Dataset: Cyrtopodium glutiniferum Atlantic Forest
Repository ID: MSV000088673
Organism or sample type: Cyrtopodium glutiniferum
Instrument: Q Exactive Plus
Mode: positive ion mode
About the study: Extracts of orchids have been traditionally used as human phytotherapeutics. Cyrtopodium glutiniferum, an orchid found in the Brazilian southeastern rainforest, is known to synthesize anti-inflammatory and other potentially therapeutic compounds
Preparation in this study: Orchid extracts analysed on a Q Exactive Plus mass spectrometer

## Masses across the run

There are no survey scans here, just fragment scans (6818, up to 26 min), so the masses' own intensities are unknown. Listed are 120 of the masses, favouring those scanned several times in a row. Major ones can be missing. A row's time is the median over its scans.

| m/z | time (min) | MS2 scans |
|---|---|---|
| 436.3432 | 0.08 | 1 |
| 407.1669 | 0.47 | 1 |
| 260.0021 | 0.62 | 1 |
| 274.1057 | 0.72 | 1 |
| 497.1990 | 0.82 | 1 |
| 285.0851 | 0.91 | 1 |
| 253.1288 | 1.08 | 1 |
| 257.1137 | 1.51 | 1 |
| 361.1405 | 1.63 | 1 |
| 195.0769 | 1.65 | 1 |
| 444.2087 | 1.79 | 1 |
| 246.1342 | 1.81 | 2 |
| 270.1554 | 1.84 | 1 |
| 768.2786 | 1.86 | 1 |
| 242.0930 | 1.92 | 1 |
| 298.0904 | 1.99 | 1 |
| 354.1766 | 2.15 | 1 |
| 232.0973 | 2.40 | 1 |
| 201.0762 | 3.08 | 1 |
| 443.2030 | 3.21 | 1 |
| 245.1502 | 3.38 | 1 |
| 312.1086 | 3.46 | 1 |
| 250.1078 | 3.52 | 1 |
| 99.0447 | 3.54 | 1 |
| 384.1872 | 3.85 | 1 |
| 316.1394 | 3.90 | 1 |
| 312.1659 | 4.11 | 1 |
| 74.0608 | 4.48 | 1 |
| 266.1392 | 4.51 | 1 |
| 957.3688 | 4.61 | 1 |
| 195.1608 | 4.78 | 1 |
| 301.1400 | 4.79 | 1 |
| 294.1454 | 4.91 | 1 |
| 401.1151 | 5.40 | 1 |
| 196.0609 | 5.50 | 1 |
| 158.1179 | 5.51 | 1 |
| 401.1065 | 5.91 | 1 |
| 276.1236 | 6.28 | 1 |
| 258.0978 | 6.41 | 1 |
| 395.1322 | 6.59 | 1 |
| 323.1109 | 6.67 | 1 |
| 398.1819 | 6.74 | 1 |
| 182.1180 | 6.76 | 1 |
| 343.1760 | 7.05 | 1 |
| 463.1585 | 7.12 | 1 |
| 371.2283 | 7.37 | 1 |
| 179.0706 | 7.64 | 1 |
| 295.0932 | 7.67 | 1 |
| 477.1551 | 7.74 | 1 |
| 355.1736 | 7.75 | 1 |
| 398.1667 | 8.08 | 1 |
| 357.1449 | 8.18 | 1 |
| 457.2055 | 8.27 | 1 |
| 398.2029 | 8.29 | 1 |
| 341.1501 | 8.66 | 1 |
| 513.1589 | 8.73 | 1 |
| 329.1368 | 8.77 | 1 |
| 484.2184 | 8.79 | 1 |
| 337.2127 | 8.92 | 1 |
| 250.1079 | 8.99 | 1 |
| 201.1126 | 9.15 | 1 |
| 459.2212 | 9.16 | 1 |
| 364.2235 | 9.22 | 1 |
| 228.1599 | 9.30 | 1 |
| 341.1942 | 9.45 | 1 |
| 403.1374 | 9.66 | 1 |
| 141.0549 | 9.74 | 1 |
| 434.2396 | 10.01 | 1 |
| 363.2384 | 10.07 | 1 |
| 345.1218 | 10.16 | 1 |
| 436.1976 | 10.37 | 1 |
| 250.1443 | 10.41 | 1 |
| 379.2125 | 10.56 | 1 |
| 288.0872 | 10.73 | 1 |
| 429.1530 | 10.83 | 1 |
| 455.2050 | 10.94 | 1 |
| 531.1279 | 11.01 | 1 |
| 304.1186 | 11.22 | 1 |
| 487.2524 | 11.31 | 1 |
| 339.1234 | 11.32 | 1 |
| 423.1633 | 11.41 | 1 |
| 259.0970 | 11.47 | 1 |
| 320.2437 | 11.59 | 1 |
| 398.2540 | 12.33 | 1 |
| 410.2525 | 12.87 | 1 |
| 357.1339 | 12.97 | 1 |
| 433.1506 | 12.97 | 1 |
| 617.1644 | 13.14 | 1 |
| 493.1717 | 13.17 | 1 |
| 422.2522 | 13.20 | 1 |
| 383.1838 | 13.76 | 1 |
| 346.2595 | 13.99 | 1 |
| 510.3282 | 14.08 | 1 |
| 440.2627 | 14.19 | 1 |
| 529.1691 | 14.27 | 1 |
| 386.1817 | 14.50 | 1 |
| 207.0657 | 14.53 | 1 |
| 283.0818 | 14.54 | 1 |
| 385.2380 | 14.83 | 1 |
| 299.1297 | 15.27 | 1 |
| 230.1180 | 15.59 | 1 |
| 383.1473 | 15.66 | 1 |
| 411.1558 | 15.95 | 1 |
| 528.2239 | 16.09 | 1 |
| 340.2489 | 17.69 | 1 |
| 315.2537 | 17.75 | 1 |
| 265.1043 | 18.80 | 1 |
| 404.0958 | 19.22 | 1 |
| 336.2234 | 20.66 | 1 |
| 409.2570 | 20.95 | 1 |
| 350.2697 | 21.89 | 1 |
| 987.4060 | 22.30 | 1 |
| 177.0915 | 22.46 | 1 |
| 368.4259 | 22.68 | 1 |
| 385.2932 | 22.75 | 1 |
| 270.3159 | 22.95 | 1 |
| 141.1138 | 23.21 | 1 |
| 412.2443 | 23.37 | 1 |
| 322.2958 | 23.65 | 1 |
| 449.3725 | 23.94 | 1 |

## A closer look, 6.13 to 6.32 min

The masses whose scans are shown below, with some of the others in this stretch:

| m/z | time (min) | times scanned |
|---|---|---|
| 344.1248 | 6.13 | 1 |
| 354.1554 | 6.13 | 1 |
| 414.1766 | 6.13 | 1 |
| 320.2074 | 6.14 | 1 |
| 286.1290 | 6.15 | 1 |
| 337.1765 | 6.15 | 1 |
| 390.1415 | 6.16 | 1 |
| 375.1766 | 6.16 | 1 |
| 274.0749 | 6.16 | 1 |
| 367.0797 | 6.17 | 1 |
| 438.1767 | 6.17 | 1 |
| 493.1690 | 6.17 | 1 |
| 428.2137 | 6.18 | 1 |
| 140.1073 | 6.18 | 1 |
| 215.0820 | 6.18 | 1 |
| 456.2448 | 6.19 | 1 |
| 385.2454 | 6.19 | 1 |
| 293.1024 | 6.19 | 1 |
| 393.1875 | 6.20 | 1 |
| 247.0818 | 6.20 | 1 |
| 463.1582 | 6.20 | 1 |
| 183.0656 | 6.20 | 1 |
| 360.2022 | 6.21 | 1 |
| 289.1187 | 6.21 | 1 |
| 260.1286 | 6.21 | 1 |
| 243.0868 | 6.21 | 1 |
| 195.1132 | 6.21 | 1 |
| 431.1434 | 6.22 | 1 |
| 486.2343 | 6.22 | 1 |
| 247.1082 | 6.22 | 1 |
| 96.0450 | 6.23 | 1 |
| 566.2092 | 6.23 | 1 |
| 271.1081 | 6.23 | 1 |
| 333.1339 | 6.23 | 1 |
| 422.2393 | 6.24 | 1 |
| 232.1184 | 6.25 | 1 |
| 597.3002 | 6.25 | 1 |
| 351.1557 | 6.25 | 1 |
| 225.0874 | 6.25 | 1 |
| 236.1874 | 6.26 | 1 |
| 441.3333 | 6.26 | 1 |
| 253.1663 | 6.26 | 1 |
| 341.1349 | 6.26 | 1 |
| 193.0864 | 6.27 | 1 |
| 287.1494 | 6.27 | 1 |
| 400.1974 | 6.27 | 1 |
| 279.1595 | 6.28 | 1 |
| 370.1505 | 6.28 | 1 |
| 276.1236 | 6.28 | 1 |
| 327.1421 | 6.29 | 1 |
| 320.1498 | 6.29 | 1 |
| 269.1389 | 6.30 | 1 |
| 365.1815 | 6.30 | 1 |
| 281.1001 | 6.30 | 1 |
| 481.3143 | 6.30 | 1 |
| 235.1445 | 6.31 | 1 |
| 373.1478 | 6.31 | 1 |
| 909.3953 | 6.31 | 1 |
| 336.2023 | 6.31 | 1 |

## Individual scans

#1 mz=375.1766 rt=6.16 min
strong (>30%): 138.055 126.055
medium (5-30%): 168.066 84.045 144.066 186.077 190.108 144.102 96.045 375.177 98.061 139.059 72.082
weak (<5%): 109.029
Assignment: Ion formula probably C16H27N2O8+.
Peak assignments:
  m/z 72.082 C4H10N+
  m/z 84.045 C4H6NO+
  m/z 96.045 C5H6NO+
  m/z 98.061 C5H8NO+
  m/z 109.029 C6H5O2+
  m/z 126.055 C6H8NO2+
  m/z 138.055 C7H8NO2+
  m/z 144.066 C6H10NO3+
  m/z 144.102 C7H14NO2+
  m/z 168.066 C8H10NO3+
  m/z 186.077 C8H12NO4+ (C8H15NO4 lost)
  m/z 190.108 C8H16NO4+ (C8H11NO4 lost)
  m/z 375.177 precursor

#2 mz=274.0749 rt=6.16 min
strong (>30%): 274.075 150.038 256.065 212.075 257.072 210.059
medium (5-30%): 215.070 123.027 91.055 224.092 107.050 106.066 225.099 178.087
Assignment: Neutral losses: H2O to 256.065, CH2O2 + H2O to 210.059. Tentative formulas, best first: C11H16NO5S+ 0.68. If right, neutral C11H15NO5S, [M+H]+. Under C11H16NO5S+: assigned ions: 256.065 C11H14NO4S+, 224.092 C11H14NO4+, 212.075 C10H14NO2S+, 210.059 C10H12NO2S+, 178.087 C10H12NO2+, 150.038 C8H8NS+, 123.027 C7H7S+, 107.050 C7H7O+, 106.066 C7H8N+, 91.055 C7H7+.

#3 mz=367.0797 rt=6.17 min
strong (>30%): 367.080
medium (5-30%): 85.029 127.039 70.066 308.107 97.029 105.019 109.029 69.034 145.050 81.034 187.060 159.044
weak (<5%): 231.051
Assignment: Low-mass fragments fit 145.050 C6H9O4+, 127.039 C6H7O3+, 109.029 C6H5O2+, 105.019 C3H5O4+, 97.029 C5H5O2+, 85.029 C4H5O2+, 81.034 C5H5O+.

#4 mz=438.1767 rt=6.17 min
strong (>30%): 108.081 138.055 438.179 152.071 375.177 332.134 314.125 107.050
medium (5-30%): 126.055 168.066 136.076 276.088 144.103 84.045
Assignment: Ion formula probably C21H28NO9+. A better scan would help confirm this.
Peak assignments:
  m/z 84.045 C4H6NO+
  m/z 107.050 C7H7O+
  m/z 108.081 C7H10N+
  m/z 126.055 C6H8NO2+
  m/z 136.076 C8H10NO+
  m/z 138.055 C7H8NO2+
  m/z 144.103 C7H14NO2+
  m/z 152.071 C8H10NO2+
  m/z 168.066 C8H10NO3+
  m/z 276.088 C14H14NO5+ (C7H14O4 lost)
  m/z 314.125 C14H20NO7+ (C7H8O2 lost)
  m/z 438.179 precursor

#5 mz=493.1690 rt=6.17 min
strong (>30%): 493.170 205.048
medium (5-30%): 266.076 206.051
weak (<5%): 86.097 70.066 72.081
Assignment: C22H30NaO11+; most likely C22H30O11 as [M+Na]+. No structure assigned.
Peak assignments:
  m/z 205.048 C9H10NaO4+
  m/z 493.170 precursor
Candidates for C22H30O11 [M+Na]+, with the chance of each:
  COc1cc(C(O)C(CO)Oc2c(OC)cc(C(O)C(O)CO)cc2OC)cc(OC)c1O (in silico) (18%)
  none of these (82%)

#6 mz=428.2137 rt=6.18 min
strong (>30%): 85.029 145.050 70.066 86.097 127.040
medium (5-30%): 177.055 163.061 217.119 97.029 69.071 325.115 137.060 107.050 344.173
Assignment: Ion formula C17H34NO11+; adduct and structure open.
Peak assignments:
  m/z 69.071 C5H9+
  m/z 85.029 C4H5O2+
  m/z 97.029 C5H5O2+
  m/z 107.050 C7H7O+
  m/z 127.040 C6H7O3+
  m/z 137.060 C8H9O2+
  m/z 145.050 C6H9O4+
  m/z 163.061 C6H11O5+
  m/z 177.055 C10H9O3+
  m/z 325.115 C12H21O10+ (C5H13NO lost)
  m/z 344.173 C16H26NO7+

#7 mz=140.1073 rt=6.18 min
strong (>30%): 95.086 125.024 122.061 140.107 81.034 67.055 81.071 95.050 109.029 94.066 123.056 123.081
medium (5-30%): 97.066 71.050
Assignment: Ion formula C8H14NO+; adduct and structure open.
Peak assignments:
  m/z 67.055 C5H7+ (C3H7NO lost)
  m/z 71.050 C4H7O+ (C4H7N lost)
  m/z 81.034 C5H5O+ (C3H9N lost)
  m/z 81.071 C6H9+ (C2H5NO lost)
  m/z 94.066 C6H8N+ (C2H6O lost)
  m/z 95.050 C6H7O+ (C2H7N lost)
  m/z 95.086 C7H11+ (CH3NO lost)
  m/z 97.066 C6H9O+ (C2H5N lost)
  m/z 123.081 C8H11O+ (NH3 lost)
  m/z 140.107 precursor

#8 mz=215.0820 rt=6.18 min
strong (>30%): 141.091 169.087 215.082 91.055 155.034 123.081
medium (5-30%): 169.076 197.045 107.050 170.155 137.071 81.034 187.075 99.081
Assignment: Ion formula probably C12H11N2O2+. A better scan would help confirm this.

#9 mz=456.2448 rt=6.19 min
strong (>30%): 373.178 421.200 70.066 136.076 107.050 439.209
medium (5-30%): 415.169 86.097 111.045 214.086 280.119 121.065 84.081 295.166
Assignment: Low-mass fragments fit 136.076 C8H10NO+, 121.065 C8H9O+, 111.045 C6H7O2+, 107.050 C7H7O+, 86.097 C5H12N+, 84.081 C5H10N+, 70.066 C4H8N+. Commonly read as 136.076 (tyrosine immonium), 86.097 (leucine or isoleucine immonium), 70.066 (proline immonium), though other structures fit.

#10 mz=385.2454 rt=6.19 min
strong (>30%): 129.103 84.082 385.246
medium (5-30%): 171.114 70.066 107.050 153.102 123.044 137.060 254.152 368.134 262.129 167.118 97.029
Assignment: Ion formula probably C18H33N4O5+.
Peak assignments:
  m/z 70.066 C4H8N+
  m/z 84.082 C5H10N+
  m/z 97.029 C5H5O2+
  m/z 107.050 C7H7O+
  m/z 123.044 C7H7O2+
  m/z 129.103 C6H13N2O+
  m/z 137.060 C8H9O2+
  m/z 153.102 C8H13N2O+
  m/z 167.118 C9H15N2O+
  m/z 171.114 C8H15N2O2+
  m/z 254.152 C12H20N3O3+ (C6H13NO2 lost)
  m/z 385.246 precursor

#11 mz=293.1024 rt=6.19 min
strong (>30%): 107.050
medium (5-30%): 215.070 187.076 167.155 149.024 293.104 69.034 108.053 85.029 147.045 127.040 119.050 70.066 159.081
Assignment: Ion formula probably C15H17O6+.
Peak assignments:
  m/z 69.034 C4H5O+
  m/z 85.029 C4H5O2+
  m/z 107.050 C7H7O+ (C8H10O5 lost)
  m/z 119.050 C8H7O+ (C7H10O5 lost)
  m/z 127.040 C6H7O3+ (C9H10O3 lost)
  m/z 147.045 C9H7O2+ (C6H10O4 lost)
  m/z 149.024 C8H5O3+ (C7H12O3 lost)
  m/z 159.081 C11H11O+ (C4H6O5 lost)
  m/z 187.076 C12H11O2+ (C3H6O4 lost)
  m/z 215.070 C13H11O3+ (C2H6O3 lost)
  m/z 293.104 precursor

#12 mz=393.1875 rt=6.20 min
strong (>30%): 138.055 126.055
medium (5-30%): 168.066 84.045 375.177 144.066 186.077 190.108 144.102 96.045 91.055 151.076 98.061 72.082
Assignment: C16H29N2O9+; most likely C16H28N2O9 as [M+H]+. No structure assigned.
Peak assignments:
  m/z 72.082 C4H10N+
  m/z 84.045 C4H6NO+
  m/z 91.055 C7H7+
  m/z 96.045 C5H6NO+
  m/z 98.061 C5H8NO+
  m/z 126.055 C6H8NO2+
  m/z 138.055 C7H8NO2+
  m/z 144.066 C6H10NO3+
  m/z 144.102 C7H14NO2+
  m/z 151.076 C9H11O2+
  m/z 168.066 C8H10NO3+
  m/z 186.077 C8H12NO4+
  m/z 190.108 C8H16NO4+
Candidates for C16H28N2O9 [M+H]+, with the chance of each:
  CC(=O)NC1C(O)OC(CO)C(O)C1OC(C)C(=O)NC(C(=O)O)C(C)C (in silico) (10%)
  CC(=O)NC(C=O)C(OC(C)C(=O)NC(C(=O)O)C(C)C)C(O)C(O)CO (in silico) (3%)
  none of these (87%)

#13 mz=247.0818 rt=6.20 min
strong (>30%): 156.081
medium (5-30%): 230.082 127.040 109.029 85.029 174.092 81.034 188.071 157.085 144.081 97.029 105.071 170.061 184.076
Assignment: Ion formula C10H15O7+; adduct and structure open. A better scan would help confirm this. Some main peaks are unassigned, so the spectrum may be mixed.

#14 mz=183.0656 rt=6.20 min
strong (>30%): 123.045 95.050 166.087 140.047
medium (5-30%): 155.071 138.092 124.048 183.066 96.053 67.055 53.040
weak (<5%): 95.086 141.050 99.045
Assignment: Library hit: Syringaldehyde; C9H10O4; [M+H]+; c1c(C=O)cc(OC)c(O)c1OC. A positional isomer or stereoisomer could give the same spectrum.
Peak assignments:
  m/z 53.040 C4H5+ (C5H6O4 lost)
  m/z 67.055 C5H7+ (C4H4O4 lost)
  m/z 95.050 C6H7O+ (C3H4O3 lost)
  m/z 123.045 C7H7O2+ (C2H4O2 lost)
  m/z 140.047 C7H8O3+•
  m/z 155.071 C8H11O3+ (CO lost)
  m/z 183.066 precursor

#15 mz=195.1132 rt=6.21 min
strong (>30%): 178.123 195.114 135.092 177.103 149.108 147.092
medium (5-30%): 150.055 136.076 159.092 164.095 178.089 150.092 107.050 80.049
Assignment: Ion formula C10H15N2O2+; adduct and structure open.
Peak assignments:
  m/z 80.049 C5H6N+ (C5H9NO2 lost)
  m/z 107.050 C7H7O+ (C3H8N2O lost)
  m/z 135.092 C8H11N2+ (C2H4O2 lost)
  m/z 136.076 C8H10NO+ (C2H5NO lost)
  m/z 147.092 C9H11N2+ (CH4O2 lost)
  m/z 149.108 C9H13N2+ (CH2O2 lost)
  m/z 150.055 C8H8NO2+ (C2H7N lost)
  m/z 150.092 C9H12NO+ (CH3NO lost)
  m/z 159.092 C10H11N2+ (2 H2O lost)
  m/z 164.095 C9H12N2O+•
  m/z 177.103 C10H13N2O+ (H2O lost)
  m/z 195.114 precursor

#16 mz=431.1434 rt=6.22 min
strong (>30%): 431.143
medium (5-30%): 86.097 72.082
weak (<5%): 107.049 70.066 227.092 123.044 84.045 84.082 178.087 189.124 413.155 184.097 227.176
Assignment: Comes out with scan 12, and the two masses fit one molecule, C16H28N2O9, as [M+H]+ there and [M+K]+ here. That would make the ion C16H28KN2O9+.
Peak assignments:
  m/z 70.066 C4H8N+
  m/z 72.082 C4H10N+
  m/z 84.045 C4H6NO+
  m/z 84.082 C5H10N+
  m/z 86.097 C5H12N+
  m/z 107.049 C7H7O+
  m/z 123.044 C7H7O2+
  m/z 178.087 C10H12NO2+
  m/z 184.097 C9H14NO3+
  m/z 189.124 C8H17N2O3+
  m/z 227.092 C11H15O5+
  m/z 227.176 C12H23N2O2+
  m/z 431.143 precursor

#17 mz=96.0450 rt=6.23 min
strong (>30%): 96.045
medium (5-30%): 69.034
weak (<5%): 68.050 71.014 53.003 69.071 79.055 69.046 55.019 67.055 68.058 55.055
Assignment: Neutral losses: HCN to 69.034, CO to 68.050.

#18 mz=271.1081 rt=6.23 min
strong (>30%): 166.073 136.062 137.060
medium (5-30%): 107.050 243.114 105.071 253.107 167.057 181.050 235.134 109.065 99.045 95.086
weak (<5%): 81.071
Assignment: Ion formula C15H15N2O3+; adduct and structure open. This ion alone may not settle the call.

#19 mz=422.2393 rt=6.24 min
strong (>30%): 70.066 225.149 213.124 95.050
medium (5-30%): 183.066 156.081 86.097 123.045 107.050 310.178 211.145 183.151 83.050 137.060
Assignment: Low-mass fragments fit 123.045 C7H7O2+, 107.050 C7H7O+, 95.050 C6H7O+, 86.097 C5H12N+. Commonly read as 86.097 (leucine or isoleucine immonium), though other structures fit.

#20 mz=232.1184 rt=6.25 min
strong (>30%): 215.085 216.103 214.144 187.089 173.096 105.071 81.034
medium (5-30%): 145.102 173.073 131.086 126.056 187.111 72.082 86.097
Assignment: Ion formula probably C10H18NO5+. This ion alone may not settle the call. Some main peaks are unassigned, so the spectrum may be mixed.

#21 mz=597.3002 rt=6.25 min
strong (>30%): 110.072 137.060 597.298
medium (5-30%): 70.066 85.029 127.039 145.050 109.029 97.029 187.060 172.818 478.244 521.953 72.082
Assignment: Low-mass fragments fit 145.050 C6H9O4+, 137.060 C8H9O2+, 127.039 C6H7O3+, 110.072 C5H8N3+, 109.029 C6H5O2+, 97.029 C5H5O2+, 85.029 C4H5O2+, 70.066 C4H8N+. Commonly read as 110.072 (histidine immonium), 70.066 (proline immonium), though other structures fit.

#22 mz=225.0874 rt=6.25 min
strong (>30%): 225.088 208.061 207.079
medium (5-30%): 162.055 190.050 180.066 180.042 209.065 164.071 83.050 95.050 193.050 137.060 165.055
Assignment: C10H13N2O4+; most likely C10H12N2O4 as [M+H]+. No structure assigned.
Peak assignments:
  m/z 83.050 C5H7O+ (C5H6N2O3 lost)
  m/z 95.050 C6H7O+ (C4H6N2O3 lost)
  m/z 137.060 C8H9O2+ (C2H4N2O2 lost)
  m/z 162.055 C9H8NO2+ (CH5NO2 lost)
  m/z 164.071 C9H10NO2+ (CH3NO2 lost)
  m/z 165.055 C9H9O3+ (CH4N2O lost)
  m/z 180.042 C9H8O4+•
  m/z 180.066 C9H10NO3+ (CH3NO lost)
  m/z 190.050 C10H8NO3+ (H2O + NH3 lost)
  m/z 208.061 C10H10NO4+ (NH3 lost)
  m/z 225.088 precursor

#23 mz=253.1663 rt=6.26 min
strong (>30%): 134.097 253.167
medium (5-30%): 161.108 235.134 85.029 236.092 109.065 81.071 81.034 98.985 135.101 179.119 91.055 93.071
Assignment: Tentatively Hexazinone, CN(C)c1nc(=O)n(C2CCCCC2)c(=O)n1C or a related isomer (C12H20N4O2, [M+H]+). The call may need more than this one scan.
Peak assignments:
  m/z 81.034 C5H5O+ (C7H16N4O lost)
  m/z 81.071 C6H9+ (C6H12N4O2 lost)
  m/z 85.029 C4H5O2+ (C8H16N4 lost)
  m/z 91.055 C7H7+ (C5H14N4O2 lost)
  m/z 93.071 C7H9+ (C5H12N4O2 lost)
  m/z 109.065 C7H9O+ (C5H12N4O lost)
  m/z 134.097 C9H12N+ (C3H9N3O2 lost)
  m/z 161.108 C10H13N2+ (C2H8N2O2 lost)
  m/z 179.119 C10H15N2O+ (C2H6N2O lost)
  m/z 253.167 precursor
Candidates for C12H20N4O2 [M+H]+, with the chance of each:
  Hexazinone, CN(C)c1nc(=O)n(C2CCCCC2)c(=O)n1C (41%)
  none of these (59%)

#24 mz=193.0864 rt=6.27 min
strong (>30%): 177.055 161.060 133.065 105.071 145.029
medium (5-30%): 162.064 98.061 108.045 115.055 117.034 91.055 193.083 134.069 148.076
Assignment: [M+H-H2O]+ of C11H14O4; probably Sinapyl alcohol, COc1cc(C=CCO)cc(OC)c1O or a near isomer. Likely class: Phenols.
Peak assignments:
  m/z 91.055 C7H7+ (C4H6O3 lost)
  m/z 105.071 C8H9+ (C3H4O3 lost)
  m/z 115.055 C9H7+ (C2H6O3 lost)
  m/z 117.034 C8H5O+ (C3H8O2 lost)
  m/z 133.065 C9H9O+ (C2H4O2 lost)
  m/z 145.029 C9H5O2+
  m/z 161.060 C10H9O2+ (CH4O lost)
  m/z 177.055 C10H9O3+ (CH4 lost)
Candidates for C11H14O4 [M+H-H2O]+, with the chance of each:
  Sinapyl alcohol, COc1cc(C=CCO)cc(OC)c1O (25%)
  none of these (75%)

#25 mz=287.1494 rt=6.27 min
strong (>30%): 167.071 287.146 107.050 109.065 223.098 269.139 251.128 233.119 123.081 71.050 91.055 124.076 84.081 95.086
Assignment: Neutral losses: H2O to 269.139, 2 H2O to 251.128, 3 H2O to 233.119. Low-mass fragments fit 124.076 C7H10NO+, 123.081 C8H11O+, 109.065 C7H9O+, 107.050 C7H7O+, 95.086 C7H11+, 91.055 C7H7+, 84.081 C5H10N+, 71.050 C4H7O+. Commonly read as 91.055 (benzyl or tropylium), 84.081 (lysine or pipecolate immonium), though other structures fit.

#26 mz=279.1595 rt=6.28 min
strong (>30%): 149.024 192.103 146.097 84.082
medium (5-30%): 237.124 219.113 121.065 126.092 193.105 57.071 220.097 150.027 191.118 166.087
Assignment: Low-mass fragments fit 149.024 C8H5O3+, 146.097 C10H12N+, 126.092 C7H12NO+, 121.065 C8H9O+, 84.082 C5H10N+. Commonly read as 149.024 (phthalate), 84.082 (lysine or pipecolate immonium), though other structures fit.

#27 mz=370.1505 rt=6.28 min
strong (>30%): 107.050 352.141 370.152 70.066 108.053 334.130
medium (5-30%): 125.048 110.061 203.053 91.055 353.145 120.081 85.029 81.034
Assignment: C17H24NO8+; most likely C17H23NO8 as [M+H]+. No structure assigned.
Peak assignments:
  m/z 70.066 C4H8N+
  m/z 81.034 C5H5O+
  m/z 85.029 C4H5O2+
  m/z 91.055 C7H7+
  m/z 107.050 C7H7O+
  m/z 110.061 C6H8NO+
  m/z 120.081 C8H10N+
  m/z 125.048 C6H7NO2+•
  m/z 334.130 C17H20NO6+ (2 H2O lost)
  m/z 352.141 C17H22NO7+ (H2O lost)
  m/z 370.152 precursor

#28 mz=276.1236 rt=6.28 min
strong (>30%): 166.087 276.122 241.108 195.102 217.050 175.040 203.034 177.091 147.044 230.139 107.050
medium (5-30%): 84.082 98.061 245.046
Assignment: Neutral losses: C3H9N to 217.050. Low-mass fragments fit 107.050 C7H7O+, 98.061 C5H8NO+, 84.082 C5H10N+. Commonly read as 84.082 (lysine or pipecolate immonium), though other structures fit.

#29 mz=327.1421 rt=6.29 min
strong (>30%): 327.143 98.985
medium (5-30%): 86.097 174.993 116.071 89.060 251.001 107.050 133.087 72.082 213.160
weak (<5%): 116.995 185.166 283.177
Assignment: Low-mass fragments fit 133.087 C6H13O3+, 116.071 C5H10NO2+, 107.050 C7H7O+, 89.060 C4H9O2+, 86.097 C5H12N+. Commonly read as 86.097 (leucine or isoleucine immonium), though other structures fit.

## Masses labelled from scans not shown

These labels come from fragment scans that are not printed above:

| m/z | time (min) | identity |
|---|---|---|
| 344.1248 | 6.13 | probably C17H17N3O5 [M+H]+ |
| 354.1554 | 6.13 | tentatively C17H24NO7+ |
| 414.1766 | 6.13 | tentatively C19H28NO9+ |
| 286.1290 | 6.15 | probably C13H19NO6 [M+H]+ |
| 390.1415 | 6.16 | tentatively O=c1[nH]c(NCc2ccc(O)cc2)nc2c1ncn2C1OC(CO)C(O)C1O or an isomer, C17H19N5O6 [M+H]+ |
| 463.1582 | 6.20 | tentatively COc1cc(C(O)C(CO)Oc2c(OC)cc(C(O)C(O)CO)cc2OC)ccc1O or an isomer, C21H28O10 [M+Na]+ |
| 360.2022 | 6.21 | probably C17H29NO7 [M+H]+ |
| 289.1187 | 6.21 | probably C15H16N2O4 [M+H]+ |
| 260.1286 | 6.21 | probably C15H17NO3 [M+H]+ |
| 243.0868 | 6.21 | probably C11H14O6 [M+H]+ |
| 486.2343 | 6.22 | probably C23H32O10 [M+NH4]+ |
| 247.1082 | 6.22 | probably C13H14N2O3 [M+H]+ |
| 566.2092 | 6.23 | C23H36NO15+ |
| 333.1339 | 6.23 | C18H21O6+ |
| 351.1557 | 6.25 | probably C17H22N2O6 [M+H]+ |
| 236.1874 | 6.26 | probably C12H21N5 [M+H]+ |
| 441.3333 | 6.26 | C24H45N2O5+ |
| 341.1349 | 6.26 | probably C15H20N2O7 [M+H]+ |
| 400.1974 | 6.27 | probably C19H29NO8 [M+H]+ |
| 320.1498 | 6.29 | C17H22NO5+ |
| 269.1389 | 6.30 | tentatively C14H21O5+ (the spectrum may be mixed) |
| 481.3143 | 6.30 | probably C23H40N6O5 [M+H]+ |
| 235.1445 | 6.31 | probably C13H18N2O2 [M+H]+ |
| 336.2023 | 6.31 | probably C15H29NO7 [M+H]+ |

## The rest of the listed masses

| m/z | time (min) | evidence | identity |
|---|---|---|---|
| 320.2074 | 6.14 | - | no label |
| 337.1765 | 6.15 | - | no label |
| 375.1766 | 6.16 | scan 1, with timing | probably [M+H-H2O]+ of the molecule that gives 393.1875 (C16H28N2O9) |
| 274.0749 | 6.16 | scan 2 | no label |
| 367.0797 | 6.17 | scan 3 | no label |
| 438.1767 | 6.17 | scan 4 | tentatively C21H28NO9+ |
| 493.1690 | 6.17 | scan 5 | probably C22H30O11 [M+Na]+ |
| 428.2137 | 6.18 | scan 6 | C17H34NO11+ |
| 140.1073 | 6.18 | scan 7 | C8H14NO+ |
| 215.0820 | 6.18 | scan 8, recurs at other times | tentatively C12H11N2O2+ (perhaps background, or a peak's tail) |
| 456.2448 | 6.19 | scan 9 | no label |
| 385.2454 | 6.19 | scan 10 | tentatively C18H33N4O5+ |
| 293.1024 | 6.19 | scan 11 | tentatively C15H17O6+ |
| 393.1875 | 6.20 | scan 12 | probably C16H28N2O9 [M+H]+ |
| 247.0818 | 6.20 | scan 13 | probably C10H15O7+ (the spectrum may be mixed) |
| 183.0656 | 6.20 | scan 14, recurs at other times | putatively Syringaldehyde, C9H10O4 [M+H]+ (perhaps background, or a peak's tail) |
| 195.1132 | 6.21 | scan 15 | C10H15N2O2+ |
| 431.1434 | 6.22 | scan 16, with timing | probably [M+K]+ of the molecule that gives 393.1875 (C16H28N2O9) |
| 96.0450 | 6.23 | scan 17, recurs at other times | no label (perhaps background, or a peak's tail) |
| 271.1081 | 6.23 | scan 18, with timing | probably [M+H-H2O]+ of the molecule that gives 289.1187 (C15H16N2O4) |
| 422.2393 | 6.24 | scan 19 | no label |
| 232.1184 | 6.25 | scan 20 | tentatively C10H18NO5+ (the spectrum may be mixed) |
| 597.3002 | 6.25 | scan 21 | no label |
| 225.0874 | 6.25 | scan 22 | probably C10H12N2O4 [M+H]+ |
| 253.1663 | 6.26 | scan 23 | tentatively Hexazinone or an isomer, C12H20N4O2 [M+H]+ |
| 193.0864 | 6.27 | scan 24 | likely Sinapyl alcohol or an isomer, C11H14O4 [M+H-H2O]+ |
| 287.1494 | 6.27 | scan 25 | no label |
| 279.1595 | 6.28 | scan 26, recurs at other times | no label (perhaps background, or a peak's tail) |
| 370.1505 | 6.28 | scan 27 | probably C17H23NO8 [M+H]+ |
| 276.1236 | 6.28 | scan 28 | no label |
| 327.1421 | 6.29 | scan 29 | no label |
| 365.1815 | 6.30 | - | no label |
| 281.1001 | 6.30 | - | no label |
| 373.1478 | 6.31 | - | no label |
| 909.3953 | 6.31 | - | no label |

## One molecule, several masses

- At 6.20 min, 3 masses probably come from one molecule, C16H28N2O9: 393.1875 [M+H]+, 431.1434 [M+K]+ and 375.1766 [M+H-H2O]+.
- At 6.21 min, 2 masses probably come from one molecule, C15H16N2O4: 289.1187 [M+H]+ and 271.1081 [M+H-H2O]+.